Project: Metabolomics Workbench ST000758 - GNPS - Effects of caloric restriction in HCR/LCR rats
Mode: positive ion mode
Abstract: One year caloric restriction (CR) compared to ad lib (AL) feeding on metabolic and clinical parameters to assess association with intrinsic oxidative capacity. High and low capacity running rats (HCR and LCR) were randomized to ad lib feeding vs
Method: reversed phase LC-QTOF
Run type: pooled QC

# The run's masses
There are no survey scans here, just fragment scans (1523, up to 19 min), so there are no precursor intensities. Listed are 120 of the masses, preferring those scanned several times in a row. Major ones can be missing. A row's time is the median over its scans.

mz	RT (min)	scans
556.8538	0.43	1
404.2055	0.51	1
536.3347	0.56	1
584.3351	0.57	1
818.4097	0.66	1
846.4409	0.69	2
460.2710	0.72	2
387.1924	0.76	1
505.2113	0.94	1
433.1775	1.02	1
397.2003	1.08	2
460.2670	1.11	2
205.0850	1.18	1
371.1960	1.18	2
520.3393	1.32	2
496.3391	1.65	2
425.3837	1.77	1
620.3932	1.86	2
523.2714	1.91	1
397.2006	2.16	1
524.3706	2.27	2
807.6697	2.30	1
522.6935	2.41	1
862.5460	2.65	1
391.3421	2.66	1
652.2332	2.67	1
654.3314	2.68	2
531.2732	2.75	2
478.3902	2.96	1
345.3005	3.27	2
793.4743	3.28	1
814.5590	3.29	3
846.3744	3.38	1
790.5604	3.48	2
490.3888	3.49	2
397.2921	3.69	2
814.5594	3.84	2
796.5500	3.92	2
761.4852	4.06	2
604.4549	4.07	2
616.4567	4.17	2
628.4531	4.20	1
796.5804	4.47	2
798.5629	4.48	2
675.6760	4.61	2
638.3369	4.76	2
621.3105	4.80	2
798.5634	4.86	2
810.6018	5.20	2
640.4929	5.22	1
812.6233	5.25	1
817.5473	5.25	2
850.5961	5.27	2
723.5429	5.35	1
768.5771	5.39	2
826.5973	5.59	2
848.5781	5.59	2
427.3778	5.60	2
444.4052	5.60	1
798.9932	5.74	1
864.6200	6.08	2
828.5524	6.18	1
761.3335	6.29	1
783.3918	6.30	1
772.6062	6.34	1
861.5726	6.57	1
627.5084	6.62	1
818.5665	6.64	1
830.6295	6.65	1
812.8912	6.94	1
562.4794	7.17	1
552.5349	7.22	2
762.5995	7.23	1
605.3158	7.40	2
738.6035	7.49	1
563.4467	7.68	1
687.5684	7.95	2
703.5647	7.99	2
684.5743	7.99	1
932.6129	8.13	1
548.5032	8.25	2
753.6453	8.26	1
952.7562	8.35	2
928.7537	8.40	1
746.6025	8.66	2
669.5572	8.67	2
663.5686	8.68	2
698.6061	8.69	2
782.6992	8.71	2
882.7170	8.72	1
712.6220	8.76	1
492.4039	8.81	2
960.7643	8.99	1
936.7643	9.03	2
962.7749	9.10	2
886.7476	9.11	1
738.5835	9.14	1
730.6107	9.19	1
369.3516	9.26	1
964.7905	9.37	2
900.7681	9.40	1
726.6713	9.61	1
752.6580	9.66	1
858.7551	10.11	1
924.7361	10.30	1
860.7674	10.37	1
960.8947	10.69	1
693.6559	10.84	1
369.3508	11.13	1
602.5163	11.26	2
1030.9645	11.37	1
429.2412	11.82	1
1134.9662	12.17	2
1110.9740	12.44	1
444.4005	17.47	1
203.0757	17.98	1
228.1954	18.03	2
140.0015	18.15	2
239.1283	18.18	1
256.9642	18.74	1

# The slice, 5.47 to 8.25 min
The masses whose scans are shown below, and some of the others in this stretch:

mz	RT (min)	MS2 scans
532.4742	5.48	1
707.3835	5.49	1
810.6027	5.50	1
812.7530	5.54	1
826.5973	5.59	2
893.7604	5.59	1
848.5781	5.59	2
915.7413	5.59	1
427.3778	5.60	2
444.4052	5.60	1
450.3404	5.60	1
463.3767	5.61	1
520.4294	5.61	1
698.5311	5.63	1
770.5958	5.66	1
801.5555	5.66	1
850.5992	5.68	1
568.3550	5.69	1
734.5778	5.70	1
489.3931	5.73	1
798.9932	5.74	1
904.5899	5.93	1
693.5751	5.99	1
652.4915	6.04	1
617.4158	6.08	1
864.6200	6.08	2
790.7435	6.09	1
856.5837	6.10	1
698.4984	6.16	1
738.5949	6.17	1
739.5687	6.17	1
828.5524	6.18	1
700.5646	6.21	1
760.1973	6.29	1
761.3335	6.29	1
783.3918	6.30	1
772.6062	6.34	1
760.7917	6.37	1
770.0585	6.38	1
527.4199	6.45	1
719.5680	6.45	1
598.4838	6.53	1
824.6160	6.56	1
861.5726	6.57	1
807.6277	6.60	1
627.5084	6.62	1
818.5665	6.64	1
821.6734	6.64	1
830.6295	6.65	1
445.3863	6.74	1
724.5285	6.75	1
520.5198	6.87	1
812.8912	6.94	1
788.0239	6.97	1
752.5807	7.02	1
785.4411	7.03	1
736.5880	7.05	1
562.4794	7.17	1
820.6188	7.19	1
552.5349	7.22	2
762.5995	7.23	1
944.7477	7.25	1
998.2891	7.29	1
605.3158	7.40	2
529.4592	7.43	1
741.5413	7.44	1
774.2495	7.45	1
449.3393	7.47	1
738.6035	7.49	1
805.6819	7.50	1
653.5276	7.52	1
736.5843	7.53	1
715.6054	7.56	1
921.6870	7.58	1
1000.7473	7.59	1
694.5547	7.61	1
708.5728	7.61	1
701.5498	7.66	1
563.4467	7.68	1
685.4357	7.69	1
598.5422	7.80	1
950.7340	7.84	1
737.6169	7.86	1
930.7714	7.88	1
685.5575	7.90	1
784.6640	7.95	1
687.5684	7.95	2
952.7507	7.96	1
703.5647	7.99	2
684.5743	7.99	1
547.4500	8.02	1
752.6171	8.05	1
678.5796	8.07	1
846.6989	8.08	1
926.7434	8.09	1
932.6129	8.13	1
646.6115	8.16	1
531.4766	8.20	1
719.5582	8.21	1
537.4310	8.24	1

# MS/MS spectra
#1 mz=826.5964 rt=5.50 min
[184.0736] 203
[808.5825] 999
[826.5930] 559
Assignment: Likely formula C46H84NO9P ([M+H]+, ion C46H85NO9P+).
Fragment ions:
  826.5930: C46H85NO9P+ (precursor)
  808.5825: C46H83NO8P+
  184.0736: C5H15NO4P+

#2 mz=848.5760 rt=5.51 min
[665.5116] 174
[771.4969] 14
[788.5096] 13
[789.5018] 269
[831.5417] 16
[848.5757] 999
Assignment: Elutes with scan 1, and together they fit one molecule, C46H84NO9P, as [M+H]+ there and [M+Na]+ here. Probably PC 38:4;O, C46H84NO9P, as [M+Na]+.
Fragment ions:
  848.5757: C46H84NNaO9P+ (precursor)
  789.5018: C43H75NaO9P+

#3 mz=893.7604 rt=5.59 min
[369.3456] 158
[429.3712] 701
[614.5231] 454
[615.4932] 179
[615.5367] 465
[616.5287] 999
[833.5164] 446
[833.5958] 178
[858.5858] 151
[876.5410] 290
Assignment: Best ion formula, uncertain: C58H101O6+.

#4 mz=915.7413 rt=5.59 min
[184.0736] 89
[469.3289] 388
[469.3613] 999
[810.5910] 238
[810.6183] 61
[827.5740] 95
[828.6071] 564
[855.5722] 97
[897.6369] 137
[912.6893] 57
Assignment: Best ion formula, uncertain: C58H100NaO6+. This scan alone may not settle the call.

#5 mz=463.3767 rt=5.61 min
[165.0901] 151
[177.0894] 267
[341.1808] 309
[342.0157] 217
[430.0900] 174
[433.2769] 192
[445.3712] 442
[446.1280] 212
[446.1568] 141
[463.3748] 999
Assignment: Best ion formula, uncertain: C29H51O4+.

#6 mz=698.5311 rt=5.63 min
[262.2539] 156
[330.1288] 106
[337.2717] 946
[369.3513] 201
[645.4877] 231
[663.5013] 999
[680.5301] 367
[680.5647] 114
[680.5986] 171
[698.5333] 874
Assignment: The ion is C43H72NO6+. Likely class: Glycerolipids.
Fragment ions:
  698.5333: C43H72NO6+ (precursor)
  680.5301: C43H70NO5+
  663.5013: C43H67O5+
  645.4877: C43H65O4+
  369.3513: C27H45+
  337.2717: C21H37O3+
  262.2539: C18H32N+

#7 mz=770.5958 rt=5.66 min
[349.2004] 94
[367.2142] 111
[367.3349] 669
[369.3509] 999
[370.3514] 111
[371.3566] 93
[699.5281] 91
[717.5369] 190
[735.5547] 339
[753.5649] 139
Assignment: Likely formula C47H76O7 ([M+NH4]+, ion C47H80NO7+). This scan alone may not settle the call.
Fragment ions:
  753.5649: C47H77O7+
  735.5547: C47H75O6+
  369.3509: C27H45+
  367.3349: C27H43+
  349.2004: C20H29O5+

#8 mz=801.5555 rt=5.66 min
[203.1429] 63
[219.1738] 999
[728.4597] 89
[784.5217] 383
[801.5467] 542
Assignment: [M+NH4]+ of C48H69N3O6; best candidate, uncertain: Irganox 3114, CC(C)(C)c1cc(Cn2c(=O)n(Cc3cc(C(C)(C)C)c(O)c(C(C)(C)C)c3)c(=O)n(Cc3cc(C(C)(C)C)c(O)c(C(C)(C)C)c3)c2=O)cc(C(C)(C)C)c1O. Likely class: Benzene and substituted derivatives.
Fragment ions:
  801.5467: C48H73N4O6+ (precursor)
  784.5217: C48H70N3O6+
  728.4597: C44H62N3O6+
  219.1738: C15H23O+
  203.1429: C14H19O+
Chance of each structure for C48H69N3O6 [M+NH4]+:
  Irganox 3114, CC(C)(C)c1cc(Cn2c(=O)n(Cc3cc(C(C)(C)C)c(O)c(C(C)(C)C)c3)c(=O)n(Cc3cc(C(C)(C)C)c(O)c(C(C)(C)C)c3)c2=O)cc(C(C)(C)C)c1O, p=66%
  something else, p=34%

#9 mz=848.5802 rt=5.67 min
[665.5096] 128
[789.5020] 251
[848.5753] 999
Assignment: Comes out with scan 1, and together they fit one molecule, C46H84NO9P, as [M+H]+ there and [M+Na]+ here. Probably PC 38:4;O, C46H84NO9P, as [M+Na]+.
Fragment ions:
  848.5753: C46H84NNaO9P+ (precursor)
  789.5020: C43H75NaO9P+

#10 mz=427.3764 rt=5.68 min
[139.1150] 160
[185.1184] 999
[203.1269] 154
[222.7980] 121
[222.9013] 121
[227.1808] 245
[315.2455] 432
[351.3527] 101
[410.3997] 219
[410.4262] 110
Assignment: Likely formula C26H50O4 ([M+H]+, ion C26H51O4+).
Fragment ions:
  227.1808: C17H23+
  203.1269: C10H19O4+
  185.1184: C10H17O3+
Chance of each structure for C26H50O4 [M+H]+:
  Dioctyl sebacate, CCCCCCCCOC(=O)CCCCCCCCC(=O)OCCCCCCCC, p=24%
  bis (2ethylhexyl) sebacate, CCCCC(CC)COC(=O)CCCCCCCCC(=O)OCC(CC)CCCC, p=17%
  bis(2-ethylhexyl) 2-ethyloctanedioate, CCCCC(CC)COC(=O)CCCCCC(CC)C(=O)OCC(CC)CCCC, p=7%
  something else, p=52%

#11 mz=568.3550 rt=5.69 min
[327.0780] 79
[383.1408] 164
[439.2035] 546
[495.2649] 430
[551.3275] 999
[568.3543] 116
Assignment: Likely formula C34H47O4P ([M+NH4]+, ion C34H51NO4P+).
Fragment ions:
  568.3543: C34H51NO4P+ (precursor)
  551.3275: C34H48O4P+
  495.2649: C30H40O4P+
  439.2035: C26H32O4P+
  383.1408: C22H24O4P+
  327.0780: C18H16O4P+
Chance of each structure for C34H47O4P [M+NH4]+:
  bis(2,4-ditert-butylphenyl) phenyl phosphate, CC(C)(C)c1ccc(OP(=O)(Oc2ccccc2)Oc2ccc(C(C)(C)C)cc2C(C)(C)C)c(C(C)(C)C)c1, p=22%
  CC(C)(C)c1ccc(OP(=O)(Oc2ccc(C(C)(C)C)cc2)Oc2ccc(C(C)(C)C)cc2C(C)(C)C)cc1 (in silico), p=12%
  something else, p=66%

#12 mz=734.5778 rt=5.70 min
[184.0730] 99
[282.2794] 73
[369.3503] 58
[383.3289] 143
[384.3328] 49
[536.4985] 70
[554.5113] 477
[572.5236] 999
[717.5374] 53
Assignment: Likely formula C40H79NO10 ([M+H]+, ion C40H80NO10+).
Fragment ions:
  572.5236: C34H70NO5+
  554.5113: C34H68NO4+
  383.3289: C27H43O+
  369.3503: C27H45+
  282.2794: C18H36NO+

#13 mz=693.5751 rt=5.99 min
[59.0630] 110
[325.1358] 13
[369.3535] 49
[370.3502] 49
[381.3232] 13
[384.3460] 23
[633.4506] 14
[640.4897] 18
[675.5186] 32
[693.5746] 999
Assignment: Best ion formula, uncertain: C41H77N2O6+. Another ion of the same compound would help confirm this.

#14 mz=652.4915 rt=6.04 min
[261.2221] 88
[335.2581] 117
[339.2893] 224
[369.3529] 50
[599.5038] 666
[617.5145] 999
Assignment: Best ion formula, uncertain: C41H66NO5+. Another ion of the same compound would help confirm this. Some main peaks are unassigned, so the spectrum may be mixed.

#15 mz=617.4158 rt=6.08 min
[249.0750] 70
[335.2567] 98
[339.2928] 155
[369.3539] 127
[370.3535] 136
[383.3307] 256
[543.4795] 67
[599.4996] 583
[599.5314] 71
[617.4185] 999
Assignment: The ion is C38H58NaO5+. Another ion of the same compound would help confirm this.

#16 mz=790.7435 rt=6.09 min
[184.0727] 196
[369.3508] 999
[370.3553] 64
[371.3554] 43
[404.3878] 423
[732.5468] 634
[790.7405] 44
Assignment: Best ion formula, uncertain: C54H96NO2+.
Fragment ions:
  790.7405: C54H96NO2+ (precursor)
  404.3878: C27H50NO+
  369.3508: C27H45+

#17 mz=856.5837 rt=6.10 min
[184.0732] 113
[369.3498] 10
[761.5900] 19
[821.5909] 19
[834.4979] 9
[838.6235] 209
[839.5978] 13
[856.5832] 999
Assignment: Best ion formula, uncertain: C50H83NO8P+.

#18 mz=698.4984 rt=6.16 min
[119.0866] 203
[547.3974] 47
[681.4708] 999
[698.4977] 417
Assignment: Best ion formula, uncertain: C42H68NO7+.
Fragment ions:
  698.4977: C42H68NO7+ (precursor)
  681.4708: C42H65O7+
  547.3974: C33H55O6+
  119.0866: C9H11+
Chance of each structure for C42H64O7 [M+NH4]+:
  CCCCCCCCCCCCCCCCCC(=O)OCC(O)C1OC(c2ccc(C)c(C)c2)OC2COC(c3ccc(C)c(C)c3)OC21, p=14%
  something else, p=86%

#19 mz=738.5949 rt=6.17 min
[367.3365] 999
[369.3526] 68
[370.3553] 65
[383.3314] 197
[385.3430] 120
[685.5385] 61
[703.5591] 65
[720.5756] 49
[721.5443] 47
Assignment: Best ion formula, uncertain: C47H80NO5+.
Fragment ions:
  383.3314: C27H43O+
  369.3526: C27H45+
  367.3365: C27H43+
Chance of each structure for C47H76O5 [M+NH4]+:
  CCCCCC(O)C=CC1C(=O)CC(O)C1CC=CCCCC(=O)OC1CCC2(C)C(=CCC3C2CCC2(C)C(C(C)CCCC(C)C)CCC32)C1, p=22%
  something else, p=78%

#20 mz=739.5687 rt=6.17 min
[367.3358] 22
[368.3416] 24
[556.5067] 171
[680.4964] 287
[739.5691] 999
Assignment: Likely formula C40H81N2O6P ([M+Na]+, ion C40H81N2NaO6P+).
Fragment ions:
  739.5691: C40H81N2NaO6P+ (precursor)
  680.4964: C37H72NNaO6P+

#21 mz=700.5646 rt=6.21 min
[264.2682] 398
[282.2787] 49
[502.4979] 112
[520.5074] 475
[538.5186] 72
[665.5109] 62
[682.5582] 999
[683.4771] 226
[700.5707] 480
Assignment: C40H79NO6P+ fits the precursor's mass; [M+H]+ of C40H78NO6P. Structure not assigned.
Fragment ions:
  700.5707: C40H79NO6P+ (precursor)
  682.5582: C40H77NO5P+
  538.5186: C34H68NO3+
  520.5074: C34H66NO2+
  502.4979: C34H64NO+
  282.2787: C18H36NO+
  264.2682: C18H34N+

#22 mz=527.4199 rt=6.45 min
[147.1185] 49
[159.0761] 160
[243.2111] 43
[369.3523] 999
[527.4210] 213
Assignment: Best ion formula, uncertain: C33H55N2O3+.
Fragment ions:
  527.4210: C33H55N2O3+ (precursor)
  369.3523: C27H45+
  243.2111: C18H27+
  159.0761: C6H11N2O3+

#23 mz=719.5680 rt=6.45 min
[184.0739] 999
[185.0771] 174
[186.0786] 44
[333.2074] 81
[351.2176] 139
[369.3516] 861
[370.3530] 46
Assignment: Formula candidates: C39H80N2O7P+, score 0.71. Top candidate: [M+H]+ of C39H79N2O7P. Under C39H80N2O7P+: fragment formulas: 369.3516 C27H45+, 184.0739 C5H15NO4P+.

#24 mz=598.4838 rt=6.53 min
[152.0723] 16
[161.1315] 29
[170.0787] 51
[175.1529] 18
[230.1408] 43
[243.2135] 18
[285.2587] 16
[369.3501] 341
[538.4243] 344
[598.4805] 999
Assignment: Likely formula C38H63NO4 ([M+H]+, ion C38H64NO4+). Likely class: Steroids and steroid derivatives.
Fragment ions:
  598.4805: C38H64NO4+ (precursor)
  538.4243: C35H56NO3+
  369.3501: C27H45+
  285.2587: C21H33+
  161.1315: C12H17+

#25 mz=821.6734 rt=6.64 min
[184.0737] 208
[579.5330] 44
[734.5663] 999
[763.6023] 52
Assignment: The ion is C45H94N2O8P+.
Fragment ions:
  734.5663: C40H81NO8P+
  579.5330: C37H71O4+
  184.0737: C5H15NO4P+

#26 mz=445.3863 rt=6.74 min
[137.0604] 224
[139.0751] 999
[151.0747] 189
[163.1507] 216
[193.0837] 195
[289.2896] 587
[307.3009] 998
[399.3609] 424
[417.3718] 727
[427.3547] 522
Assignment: Unassigned.

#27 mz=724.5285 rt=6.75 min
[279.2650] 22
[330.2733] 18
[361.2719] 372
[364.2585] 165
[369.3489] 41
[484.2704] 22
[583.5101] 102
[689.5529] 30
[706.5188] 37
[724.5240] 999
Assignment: The ion is C41H75NO7P+.
Fragment ions:
  724.5240: C41H75NO7P+ (precursor)
  706.5188: C41H73NO6P+
  583.5101: C39H67O3+
  364.2585: C22H36O4+•
  361.2719: C23H37O3+

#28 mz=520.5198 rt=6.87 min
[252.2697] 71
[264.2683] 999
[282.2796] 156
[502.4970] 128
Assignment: Formula candidates: C33H66N3O+, score 0.10.

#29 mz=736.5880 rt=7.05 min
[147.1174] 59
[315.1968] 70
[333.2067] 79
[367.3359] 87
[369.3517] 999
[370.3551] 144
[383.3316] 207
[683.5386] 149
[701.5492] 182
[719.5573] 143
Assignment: Best ion formula, uncertain: C47H78NO5+. This scan alone may not settle the call.
Fragment ions:
  719.5573: C47H75O5+
  701.5492: C47H73O4+
  683.5386: C47H71O3+
  383.3316: C27H43O+
  369.3517: C27H45+
  367.3359: C27H43+
  333.2067: C20H29O4+
  315.1968: C20H27O3+
  147.1174: C11H15+

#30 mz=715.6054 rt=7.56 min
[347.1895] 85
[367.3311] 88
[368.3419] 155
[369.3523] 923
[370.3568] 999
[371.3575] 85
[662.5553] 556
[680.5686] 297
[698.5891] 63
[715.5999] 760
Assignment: Losses from the precursor: H2O + NH3 to 680.5686.

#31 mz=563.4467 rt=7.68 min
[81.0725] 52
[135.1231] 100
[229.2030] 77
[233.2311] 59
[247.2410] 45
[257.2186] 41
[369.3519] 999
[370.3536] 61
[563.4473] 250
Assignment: The ion is C38H59O3+. Another ion of the same compound would help confirm this.
Fragment ions:
  563.4473: C38H59O3+ (precursor)
  369.3519: C27H45+
  247.2410: C18H31+

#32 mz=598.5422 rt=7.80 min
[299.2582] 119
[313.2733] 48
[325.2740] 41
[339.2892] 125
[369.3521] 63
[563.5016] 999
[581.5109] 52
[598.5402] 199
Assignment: Likely formula C36H68O5 ([M+NH4]+, ion C36H72NO5+).
Fragment ions:
  598.5402: C36H72NO5+ (precursor)
  581.5109: C36H69O5+
  563.5016: C36H67O4+
  339.2892: C21H39O3+
  325.2740: C20H37O3+
  313.2733: C19H37O3+
  299.2582: C18H35O3+

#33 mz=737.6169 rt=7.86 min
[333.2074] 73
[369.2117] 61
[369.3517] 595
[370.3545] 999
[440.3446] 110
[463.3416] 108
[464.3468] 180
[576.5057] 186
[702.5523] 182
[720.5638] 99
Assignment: The ion is C47H81N2O4+. Another ion of the same compound would help confirm this.
Fragment ions:
  576.5057: C39H64N2O+•
  463.3416: C31H45NO2+•
  369.3517: C27H45+
  333.2074: C20H29O4+

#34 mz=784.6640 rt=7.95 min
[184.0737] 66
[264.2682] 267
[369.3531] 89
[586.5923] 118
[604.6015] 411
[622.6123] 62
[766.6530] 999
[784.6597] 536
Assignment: Level 4: C46H89NO8 | [M+H]+.
Fragment ions:
  784.6597: C46H90NO8+ (precursor)
  766.6530: C46H88NO7+
  622.6123: C40H80NO3+
  604.6015: C40H78NO2+
  586.5923: C40H76NO+
  369.3531: C27H45+
  264.2682: C18H34N+

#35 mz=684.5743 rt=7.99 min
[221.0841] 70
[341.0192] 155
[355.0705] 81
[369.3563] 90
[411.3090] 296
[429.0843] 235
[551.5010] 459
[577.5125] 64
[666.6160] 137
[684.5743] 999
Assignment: Best ion formula, uncertain: C40H78NO7+. This scan alone may not settle the call.

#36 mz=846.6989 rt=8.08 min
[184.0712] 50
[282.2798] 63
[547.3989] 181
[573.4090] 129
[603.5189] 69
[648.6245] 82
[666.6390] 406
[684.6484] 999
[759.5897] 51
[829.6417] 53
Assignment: Likely formula C48H95NO10 ([M+H]+, ion C48H96NO10+).
Fragment ions:
  684.6484: C42H86NO5+
  666.6390: C42H84NO4+
  603.5189: C35H71O7+
  282.2798: C18H36NO+

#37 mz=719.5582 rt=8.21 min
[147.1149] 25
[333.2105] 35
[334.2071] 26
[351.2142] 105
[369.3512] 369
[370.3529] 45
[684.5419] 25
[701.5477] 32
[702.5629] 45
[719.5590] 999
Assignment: The ion is C47H75O5+. Another ion of the same compound would help confirm this.
Fragment ions:
  719.5590: C47H75O5+ (precursor)
  702.5629: C47H74O4+•
  701.5477: C47H73O4+
  369.3512: C27H45+

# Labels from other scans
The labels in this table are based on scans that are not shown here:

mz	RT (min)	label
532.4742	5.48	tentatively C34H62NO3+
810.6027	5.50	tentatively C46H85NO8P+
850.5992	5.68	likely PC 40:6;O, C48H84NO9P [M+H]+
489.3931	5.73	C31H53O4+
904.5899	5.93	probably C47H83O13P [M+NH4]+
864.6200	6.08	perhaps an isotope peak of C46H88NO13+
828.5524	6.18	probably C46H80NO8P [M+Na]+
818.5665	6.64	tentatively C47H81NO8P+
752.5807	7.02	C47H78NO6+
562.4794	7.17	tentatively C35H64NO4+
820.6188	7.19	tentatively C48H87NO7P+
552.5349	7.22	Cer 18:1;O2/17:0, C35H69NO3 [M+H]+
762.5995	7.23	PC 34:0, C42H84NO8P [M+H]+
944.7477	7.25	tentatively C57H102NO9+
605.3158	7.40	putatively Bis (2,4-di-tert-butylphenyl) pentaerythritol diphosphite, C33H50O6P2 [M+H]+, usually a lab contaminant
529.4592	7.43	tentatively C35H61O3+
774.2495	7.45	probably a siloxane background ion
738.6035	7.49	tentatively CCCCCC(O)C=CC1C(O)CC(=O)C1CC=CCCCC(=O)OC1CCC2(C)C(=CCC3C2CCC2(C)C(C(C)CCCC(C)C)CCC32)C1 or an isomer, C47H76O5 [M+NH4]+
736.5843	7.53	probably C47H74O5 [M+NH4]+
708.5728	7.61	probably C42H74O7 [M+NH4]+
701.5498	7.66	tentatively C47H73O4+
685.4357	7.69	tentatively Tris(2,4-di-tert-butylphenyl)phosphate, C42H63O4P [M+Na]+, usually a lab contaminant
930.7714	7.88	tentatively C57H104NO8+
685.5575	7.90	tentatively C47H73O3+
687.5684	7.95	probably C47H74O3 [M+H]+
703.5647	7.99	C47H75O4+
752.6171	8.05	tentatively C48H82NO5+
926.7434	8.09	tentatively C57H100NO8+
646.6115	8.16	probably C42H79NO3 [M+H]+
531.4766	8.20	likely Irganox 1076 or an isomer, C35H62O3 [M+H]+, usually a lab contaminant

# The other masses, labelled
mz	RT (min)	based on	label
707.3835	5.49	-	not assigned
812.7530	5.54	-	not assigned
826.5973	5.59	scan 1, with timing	probably [M+H]+ of the molecule that gives 848.5781 (likely PC 38:4;O)
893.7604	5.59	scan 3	tentatively C58H101O6+
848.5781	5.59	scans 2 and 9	likely PC 38:4;O, C46H84NO9P [M+Na]+
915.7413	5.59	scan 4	tentatively C58H100NaO6+
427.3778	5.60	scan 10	probably C26H50O4 [M+H]+
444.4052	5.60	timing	probably [M+NH4]+ of the molecule that gives 427.3778 (C26H50O4)
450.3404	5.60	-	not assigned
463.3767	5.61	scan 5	tentatively C29H51O4+
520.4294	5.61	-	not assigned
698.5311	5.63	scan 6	C43H72NO6+
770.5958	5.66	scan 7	probably C47H76O7 [M+NH4]+
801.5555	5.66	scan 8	tentatively Irganox 3114, C48H69N3O6 [M+NH4]+, usually a lab contaminant
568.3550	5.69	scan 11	probably C34H47O4P [M+NH4]+
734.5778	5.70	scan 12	probably C40H79NO10 [M+H]+
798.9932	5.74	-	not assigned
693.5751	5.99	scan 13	tentatively C41H77N2O6+
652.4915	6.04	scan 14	tentatively C41H66NO5+ (the spectrum may be mixed)
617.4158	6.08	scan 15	probably C38H58NaO5+
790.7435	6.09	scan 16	tentatively C54H96NO2+
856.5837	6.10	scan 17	tentatively C50H83NO8P+
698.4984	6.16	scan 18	tentatively C42H68NO7+
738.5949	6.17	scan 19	tentatively C47H80NO5+
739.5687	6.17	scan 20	probably C40H81N2O6P [M+Na]+
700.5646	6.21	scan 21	probably C40H78NO6P [M+H]+
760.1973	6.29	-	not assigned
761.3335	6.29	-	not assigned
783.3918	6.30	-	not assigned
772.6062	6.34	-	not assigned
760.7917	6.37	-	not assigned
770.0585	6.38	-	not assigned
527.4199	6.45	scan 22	tentatively C33H55N2O3+
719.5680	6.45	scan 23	not assigned
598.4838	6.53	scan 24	probably C38H63NO4 [M+H]+
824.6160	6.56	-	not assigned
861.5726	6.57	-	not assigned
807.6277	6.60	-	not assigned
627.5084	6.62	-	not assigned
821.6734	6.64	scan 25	C45H94N2O8P+
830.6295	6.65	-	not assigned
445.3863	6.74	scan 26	not assigned
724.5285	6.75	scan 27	C41H75NO7P+
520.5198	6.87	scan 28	not assigned
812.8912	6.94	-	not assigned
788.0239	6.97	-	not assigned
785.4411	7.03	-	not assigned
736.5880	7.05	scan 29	tentatively C47H78NO5+
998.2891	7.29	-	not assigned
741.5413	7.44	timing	probably [M+Na]+ of the molecule that gives 736.5843 (C47H74O5)
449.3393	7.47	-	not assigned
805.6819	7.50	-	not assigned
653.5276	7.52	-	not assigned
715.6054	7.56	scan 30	not assigned
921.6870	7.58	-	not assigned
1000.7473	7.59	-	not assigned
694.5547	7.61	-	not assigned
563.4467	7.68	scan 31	probably C38H59O3+
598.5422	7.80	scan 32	probably C36H68O5 [M+NH4]+
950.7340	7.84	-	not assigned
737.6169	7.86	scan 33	probably C47H81N2O4+
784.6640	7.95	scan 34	probably C46H89NO8 [M+H]+
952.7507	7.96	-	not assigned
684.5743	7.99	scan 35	tentatively C40H78NO7+
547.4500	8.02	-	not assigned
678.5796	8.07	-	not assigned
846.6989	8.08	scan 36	probably C48H95NO10 [M+H]+
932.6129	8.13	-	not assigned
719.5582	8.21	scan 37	probably C47H75O5+
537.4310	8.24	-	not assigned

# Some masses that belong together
- At 5.59 min, 2 masses probably come from one molecule, likely PC 38:4;O (C46H84NO9P): 848.5781 [M+Na]+ and 826.5973 [M+H]+.
- At 5.60 min, 2 masses probably come from one molecule, C26H50O4: 427.3778 [M+H]+ and 444.4052 [M+NH4]+.
- At 7.53 min, 2 masses probably come from one molecule, C47H74O5: 736.5843 [M+NH4]+ and 741.5413 [M+Na]+.